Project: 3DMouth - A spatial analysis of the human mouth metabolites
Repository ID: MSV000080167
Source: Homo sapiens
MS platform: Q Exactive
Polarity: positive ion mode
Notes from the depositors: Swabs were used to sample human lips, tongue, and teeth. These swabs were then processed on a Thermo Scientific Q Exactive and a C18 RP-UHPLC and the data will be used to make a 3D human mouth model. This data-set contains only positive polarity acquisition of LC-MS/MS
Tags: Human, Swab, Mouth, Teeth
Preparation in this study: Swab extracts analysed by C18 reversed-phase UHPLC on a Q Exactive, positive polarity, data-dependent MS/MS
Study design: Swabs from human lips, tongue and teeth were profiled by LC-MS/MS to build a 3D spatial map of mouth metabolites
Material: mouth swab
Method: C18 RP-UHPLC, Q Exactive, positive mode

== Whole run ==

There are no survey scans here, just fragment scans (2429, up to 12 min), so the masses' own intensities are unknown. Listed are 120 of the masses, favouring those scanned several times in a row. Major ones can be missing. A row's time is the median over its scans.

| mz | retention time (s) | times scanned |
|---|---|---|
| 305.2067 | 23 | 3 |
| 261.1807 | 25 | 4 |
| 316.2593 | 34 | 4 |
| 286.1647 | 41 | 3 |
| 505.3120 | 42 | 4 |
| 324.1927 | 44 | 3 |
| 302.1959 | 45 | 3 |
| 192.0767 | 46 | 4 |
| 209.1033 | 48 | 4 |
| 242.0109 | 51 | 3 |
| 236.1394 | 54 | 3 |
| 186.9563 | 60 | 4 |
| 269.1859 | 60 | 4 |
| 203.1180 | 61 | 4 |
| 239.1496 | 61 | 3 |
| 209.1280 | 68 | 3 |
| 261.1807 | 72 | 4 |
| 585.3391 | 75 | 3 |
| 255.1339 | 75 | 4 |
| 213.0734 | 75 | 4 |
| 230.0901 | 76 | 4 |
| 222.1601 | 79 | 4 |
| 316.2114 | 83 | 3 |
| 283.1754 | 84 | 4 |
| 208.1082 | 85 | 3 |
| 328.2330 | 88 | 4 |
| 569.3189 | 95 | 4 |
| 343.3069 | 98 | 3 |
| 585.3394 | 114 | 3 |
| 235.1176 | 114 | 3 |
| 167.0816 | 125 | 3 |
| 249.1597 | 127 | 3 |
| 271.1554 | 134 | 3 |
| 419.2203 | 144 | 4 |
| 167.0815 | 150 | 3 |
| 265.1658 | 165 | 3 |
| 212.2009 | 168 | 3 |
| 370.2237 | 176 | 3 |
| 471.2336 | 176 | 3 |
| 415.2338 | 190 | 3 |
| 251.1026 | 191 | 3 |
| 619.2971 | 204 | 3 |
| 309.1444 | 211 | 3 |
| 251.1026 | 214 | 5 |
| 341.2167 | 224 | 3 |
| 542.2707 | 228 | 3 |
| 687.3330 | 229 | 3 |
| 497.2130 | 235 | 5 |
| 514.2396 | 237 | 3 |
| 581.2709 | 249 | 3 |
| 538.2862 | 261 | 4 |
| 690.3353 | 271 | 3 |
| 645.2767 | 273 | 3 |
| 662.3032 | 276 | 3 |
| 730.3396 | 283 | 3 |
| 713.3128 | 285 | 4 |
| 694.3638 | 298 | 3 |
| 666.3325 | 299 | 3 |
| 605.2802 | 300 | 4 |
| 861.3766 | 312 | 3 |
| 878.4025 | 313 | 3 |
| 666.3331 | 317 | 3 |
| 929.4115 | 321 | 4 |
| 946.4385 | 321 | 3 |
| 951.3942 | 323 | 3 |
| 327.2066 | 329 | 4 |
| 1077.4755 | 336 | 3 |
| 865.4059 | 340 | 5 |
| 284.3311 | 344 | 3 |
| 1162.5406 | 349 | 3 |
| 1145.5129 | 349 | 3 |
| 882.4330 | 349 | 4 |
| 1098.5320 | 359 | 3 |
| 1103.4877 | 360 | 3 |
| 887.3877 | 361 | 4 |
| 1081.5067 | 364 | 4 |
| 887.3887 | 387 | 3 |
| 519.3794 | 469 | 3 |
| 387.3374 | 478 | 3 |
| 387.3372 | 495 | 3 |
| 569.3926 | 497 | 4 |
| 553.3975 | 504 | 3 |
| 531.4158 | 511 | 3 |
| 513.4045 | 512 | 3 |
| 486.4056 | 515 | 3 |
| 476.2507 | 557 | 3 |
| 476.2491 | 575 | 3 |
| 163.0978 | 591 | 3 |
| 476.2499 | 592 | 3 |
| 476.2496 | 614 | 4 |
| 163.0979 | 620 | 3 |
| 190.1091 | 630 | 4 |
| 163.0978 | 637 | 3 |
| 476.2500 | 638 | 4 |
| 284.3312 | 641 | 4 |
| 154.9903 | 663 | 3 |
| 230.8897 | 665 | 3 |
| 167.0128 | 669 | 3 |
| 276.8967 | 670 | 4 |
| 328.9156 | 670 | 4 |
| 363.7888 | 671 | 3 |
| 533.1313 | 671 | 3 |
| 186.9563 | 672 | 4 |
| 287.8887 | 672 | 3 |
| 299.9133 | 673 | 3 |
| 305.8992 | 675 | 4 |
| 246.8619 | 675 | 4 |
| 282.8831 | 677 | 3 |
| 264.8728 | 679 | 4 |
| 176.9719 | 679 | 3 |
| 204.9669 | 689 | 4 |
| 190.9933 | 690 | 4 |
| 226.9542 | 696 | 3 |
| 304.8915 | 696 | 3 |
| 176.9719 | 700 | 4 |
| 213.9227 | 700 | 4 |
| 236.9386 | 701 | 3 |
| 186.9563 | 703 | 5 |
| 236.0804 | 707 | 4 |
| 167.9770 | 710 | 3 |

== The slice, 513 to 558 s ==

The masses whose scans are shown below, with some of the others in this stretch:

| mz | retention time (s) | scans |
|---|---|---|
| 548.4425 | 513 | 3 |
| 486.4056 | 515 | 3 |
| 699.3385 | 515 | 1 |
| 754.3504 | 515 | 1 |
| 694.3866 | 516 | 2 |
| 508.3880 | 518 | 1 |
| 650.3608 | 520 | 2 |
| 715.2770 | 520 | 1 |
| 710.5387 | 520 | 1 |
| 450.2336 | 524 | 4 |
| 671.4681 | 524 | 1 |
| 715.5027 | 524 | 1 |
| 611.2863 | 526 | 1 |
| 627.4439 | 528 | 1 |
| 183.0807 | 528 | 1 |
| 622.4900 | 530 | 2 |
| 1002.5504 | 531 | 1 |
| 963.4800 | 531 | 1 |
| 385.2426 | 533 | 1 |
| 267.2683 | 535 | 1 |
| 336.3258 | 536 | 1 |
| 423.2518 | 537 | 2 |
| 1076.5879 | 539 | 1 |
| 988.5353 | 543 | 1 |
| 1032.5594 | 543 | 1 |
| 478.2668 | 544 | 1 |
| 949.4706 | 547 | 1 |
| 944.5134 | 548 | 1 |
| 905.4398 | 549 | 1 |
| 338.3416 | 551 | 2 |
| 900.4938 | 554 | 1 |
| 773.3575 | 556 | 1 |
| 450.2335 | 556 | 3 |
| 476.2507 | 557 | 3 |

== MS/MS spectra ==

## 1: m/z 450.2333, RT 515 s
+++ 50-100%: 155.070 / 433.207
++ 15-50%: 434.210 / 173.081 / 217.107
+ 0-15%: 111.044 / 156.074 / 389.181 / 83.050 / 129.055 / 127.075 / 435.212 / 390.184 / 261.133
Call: Likely 1,4,7,14,17,20-hexaoxacyclohexacosane-8,13,21,26-tetrone, O=C1CCCCC(=O)OCCOCCOC(=O)CCCCC(=O)OCCOCCO1 (C20H32O10, [M+NH4]+). Likely class: Carboxylic acids and derivatives.
Peaks:
433.207 = C20H33O10+ (NH3 lost)
389.181 = C18H29O9+ (C2H7NO lost)
217.107 = C10H17O5+
111.044 = C6H7O2+
83.050 = C5H7O+
Possible structures for C20H32O10 [M+NH4]+ (probability):
1,4,7,14,17,20-hexaoxacyclohexacosane-8,13,21,26-tetrone, O=C1CCCCC(=O)OCCOCCOC(=O)CCCCC(=O)OCCOCCO1 (0.74)
something else (0.26)

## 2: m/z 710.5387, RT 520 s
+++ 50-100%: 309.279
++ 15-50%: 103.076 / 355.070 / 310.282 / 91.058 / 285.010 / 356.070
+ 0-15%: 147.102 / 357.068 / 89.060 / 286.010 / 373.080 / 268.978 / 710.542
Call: Tentative composition C37H76NO11+.
Peaks:
710.542 = C37H76NO11+ precursor
309.279 = C20H37O2+
147.102 = C7H15O3+
103.076 = C5H11O2+
Possible structures for C37H72O11 [M+NH4]+ (probability):
CCCCCCCCC=CCCCCCCCC(=O)OCCOCCOCCOCCOCCOCCOCCOCCOCCOC (in silico) (0.13)
something else (0.87)

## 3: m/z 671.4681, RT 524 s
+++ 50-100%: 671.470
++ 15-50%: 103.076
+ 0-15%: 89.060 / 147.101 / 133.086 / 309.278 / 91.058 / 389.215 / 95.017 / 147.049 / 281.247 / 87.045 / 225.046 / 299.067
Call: Tentative composition C35H68NaO10+.
Peaks:
671.470 = C35H68NaO10+ precursor
147.101 = C7H15O3+
103.076 = C5H11O2+
87.045 = C4H7O2+
Possible structures for C35H68O10 [M+Na]+ (probability):
CCCCCCCCC=CCCCCCCCC(=O)OCCOCCOCCOCCOCCOCCOCCOCCOC (in silico) (0.15)
something else (0.85)

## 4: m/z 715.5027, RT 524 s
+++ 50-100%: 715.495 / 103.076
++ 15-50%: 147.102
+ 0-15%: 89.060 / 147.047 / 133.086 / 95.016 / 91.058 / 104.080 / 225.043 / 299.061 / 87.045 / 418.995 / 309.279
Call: Tentative composition C37H72NaO11+.
Peaks:
715.495 = C37H72NaO11+ precursor
147.102 = C7H15O3+
103.076 = C5H11O2+
87.045 = C4H7O2+
Possible structures for C37H72O11 [M+Na]+ (probability):
CCCCCCCCC=CCCCCCCCC(=O)OCCOCCOCCOCCOCCOCCOCCOCCOCCOC (in silico) (0.15)
something else (0.85)

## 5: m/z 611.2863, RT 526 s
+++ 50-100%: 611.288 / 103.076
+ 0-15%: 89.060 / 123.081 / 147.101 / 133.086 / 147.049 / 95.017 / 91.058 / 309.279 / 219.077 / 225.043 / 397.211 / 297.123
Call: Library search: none. No formula scored well. Small ions: 89.060 C4H9O2+. Often a marker: 89.060 (polyethylene glycol unit); isomers are possible.

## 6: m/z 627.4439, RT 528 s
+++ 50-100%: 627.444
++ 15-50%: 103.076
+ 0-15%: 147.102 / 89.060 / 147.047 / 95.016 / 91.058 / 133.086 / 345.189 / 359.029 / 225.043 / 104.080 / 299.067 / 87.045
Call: Tentative composition C33H64NaO9+.
Peaks:
627.444 = C33H64NaO9+ precursor
147.102 = C7H15O3+
103.076 = C5H11O2+
87.045 = C4H7O2+
Possible structures for C33H64O9 [M+Na]+ (probability):
CCCCCCCCC=CCCCCCCCC(=O)OCCOCCOCCOCCOCCOCCOCCOC (in silico) (0.15)
something else (0.85)

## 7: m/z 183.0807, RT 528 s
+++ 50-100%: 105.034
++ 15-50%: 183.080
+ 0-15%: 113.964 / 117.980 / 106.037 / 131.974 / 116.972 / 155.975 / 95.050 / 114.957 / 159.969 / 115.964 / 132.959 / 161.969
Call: Likely Benzophenone, O=C(c1ccccc1)c1ccccc1 (C13H10O, [M+H]+). Likely class: Benzene and substituted derivatives.
Peaks:
183.080 = C13H11O+ precursor
105.034 = C7H5O+ benzoyl
95.050 = C6H7O+ (C7H4 lost)
Possible structures for C13H10O [M+H]+ (probability):
Benzophenone, O=C(c1ccccc1)c1ccccc1 (0.78)
something else (0.22)

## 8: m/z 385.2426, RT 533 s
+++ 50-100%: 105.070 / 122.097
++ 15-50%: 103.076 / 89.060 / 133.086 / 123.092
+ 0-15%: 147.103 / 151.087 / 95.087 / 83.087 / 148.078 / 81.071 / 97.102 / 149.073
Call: Tentatively COCCOCCOCCOCCOCCOCCOCCOCCO (C17H36O9, [M+H]+). Likely class: Organooxygen compounds. This scan alone may not settle the call.
Peaks:
147.103 = C7H15O3+
133.086 = C6H13O3+
105.070 = C8H9+
103.076 = C5H11O2+
97.102 = C7H13+
95.087 = C7H11+
89.060 = C4H9O2+
83.087 = C6H11+
81.071 = C6H9+
Possible structures for C17H36O9 [M+H]+ (probability):
COCCOCCOCCOCCOCCOCCOCCOCCO (0.61)
something else (0.39)

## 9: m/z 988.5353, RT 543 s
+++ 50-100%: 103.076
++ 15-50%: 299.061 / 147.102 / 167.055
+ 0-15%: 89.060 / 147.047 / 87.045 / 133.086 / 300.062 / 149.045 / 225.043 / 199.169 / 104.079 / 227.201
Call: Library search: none. No formula scored well. Small ions: 89.060 C4H9O2+, 87.045 C4H7O2+.

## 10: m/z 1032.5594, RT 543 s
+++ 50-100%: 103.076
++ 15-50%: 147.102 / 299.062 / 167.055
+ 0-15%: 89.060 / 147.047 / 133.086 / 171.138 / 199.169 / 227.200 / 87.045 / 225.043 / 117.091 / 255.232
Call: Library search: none. No formula scored well. Small ions: 89.060 C4H9O2+, 87.045 C4H7O2+.

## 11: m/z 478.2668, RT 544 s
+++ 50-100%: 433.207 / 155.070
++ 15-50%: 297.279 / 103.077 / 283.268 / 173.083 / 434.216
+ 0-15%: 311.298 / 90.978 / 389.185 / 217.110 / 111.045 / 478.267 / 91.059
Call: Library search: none. No formula scored well. Mass differences fit C2H7N to 433.207.

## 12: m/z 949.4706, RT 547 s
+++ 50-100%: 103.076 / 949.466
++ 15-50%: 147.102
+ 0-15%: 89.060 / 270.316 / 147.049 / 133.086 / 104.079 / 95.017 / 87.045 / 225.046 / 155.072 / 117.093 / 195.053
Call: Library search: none. No formula scored well. Small ions: 89.060 C4H9O2+, 87.045 C4H7O2+.

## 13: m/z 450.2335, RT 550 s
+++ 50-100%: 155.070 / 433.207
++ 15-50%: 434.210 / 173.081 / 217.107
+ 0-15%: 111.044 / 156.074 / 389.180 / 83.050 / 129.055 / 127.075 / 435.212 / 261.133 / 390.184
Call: Likely 1,4,7,14,17,20-hexaoxacyclohexacosane-8,13,21,26-tetrone, O=C1CCCCC(=O)OCCOCCOC(=O)CCCCC(=O)OCCOCCO1 (C20H32O10, [M+NH4]+). Likely class: Carboxylic acids and derivatives.
Peaks:
433.207 = C20H33O10+ (NH3 lost)
389.180 = C18H29O9+ (C2H7NO lost)
217.107 = C10H17O5+
111.044 = C6H7O2+
83.050 = C5H7O+
Possible structures for C20H32O10 [M+NH4]+ (probability):
1,4,7,14,17,20-hexaoxacyclohexacosane-8,13,21,26-tetrone, O=C1CCCCC(=O)OCCOCCOC(=O)CCCCC(=O)OCCOCCO1 (0.74)
something else (0.26)

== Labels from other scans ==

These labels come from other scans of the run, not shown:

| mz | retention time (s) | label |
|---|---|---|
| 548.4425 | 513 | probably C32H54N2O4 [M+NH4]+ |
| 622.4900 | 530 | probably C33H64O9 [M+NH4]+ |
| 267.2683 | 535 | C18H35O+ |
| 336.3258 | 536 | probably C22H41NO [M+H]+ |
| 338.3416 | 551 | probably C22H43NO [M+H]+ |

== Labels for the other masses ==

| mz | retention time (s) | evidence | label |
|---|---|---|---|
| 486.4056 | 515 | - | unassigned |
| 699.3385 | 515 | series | probably an ethoxylated polymer, one of a series 44.026 Da apart in neutral mass |
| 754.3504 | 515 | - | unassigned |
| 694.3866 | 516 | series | probably an ethoxylated polymer, one of a series 44.026 Da apart in neutral mass |
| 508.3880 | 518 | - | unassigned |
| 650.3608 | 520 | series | probably an ethoxylated polymer, one of a series 44.026 Da apart in neutral mass |
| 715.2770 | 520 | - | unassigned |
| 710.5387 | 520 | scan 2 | tentatively C37H76NO11+ |
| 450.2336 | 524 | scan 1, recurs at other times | likely 1,4,7,14,17,20-hexaoxacyclohexacosane-8,13,21,26-tetrone, C20H32O10 [M+NH4]+, usually a lab contaminant (perhaps background, or a peak's tail) |
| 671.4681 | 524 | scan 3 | tentatively C35H68NaO10+ |
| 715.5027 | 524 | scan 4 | tentatively C37H72NaO11+ |
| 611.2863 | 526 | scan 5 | unassigned |
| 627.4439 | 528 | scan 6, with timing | probably [M+Na]+ of the molecule that gives 622.4900 (C33H64O9) |
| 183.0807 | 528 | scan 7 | likely Benzophenone, C13H10O [M+H]+, usually a lab contaminant |
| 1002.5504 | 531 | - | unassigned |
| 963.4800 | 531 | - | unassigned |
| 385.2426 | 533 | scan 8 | tentatively COCCOCCOCCOCCOCCOCCOCCOCCO, C17H36O9 [M+H]+, usually a lab contaminant |
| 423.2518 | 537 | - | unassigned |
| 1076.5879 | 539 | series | probably an ethoxylated polymer, one of a series 44.026 Da apart in neutral mass |
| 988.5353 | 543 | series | probably an ethoxylated polymer, one of a series 44.026 Da apart in neutral mass |
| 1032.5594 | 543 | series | probably an ethoxylated polymer, one of a series 44.026 Da apart in neutral mass |
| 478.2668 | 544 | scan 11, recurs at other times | unassigned (perhaps background, or a peak's tail) |
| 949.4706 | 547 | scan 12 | unassigned |
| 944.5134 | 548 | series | probably an ethoxylated polymer, one of a series 44.026 Da apart in neutral mass |
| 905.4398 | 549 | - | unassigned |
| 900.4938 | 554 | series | probably an ethoxylated polymer, one of a series 44.026 Da apart in neutral mass |
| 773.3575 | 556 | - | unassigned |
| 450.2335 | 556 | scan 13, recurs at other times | likely 1,4,7,14,17,20-hexaoxacyclohexacosane-8,13,21,26-tetrone, C20H32O10 [M+NH4]+, usually a lab contaminant (perhaps background, or a peak's tail) |
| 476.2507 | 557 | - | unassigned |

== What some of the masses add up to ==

- At 530 s, 2 masses probably come from one molecule, C33H64O9: 622.4900 [M+NH4]+ and 627.4439 [M+Na]+.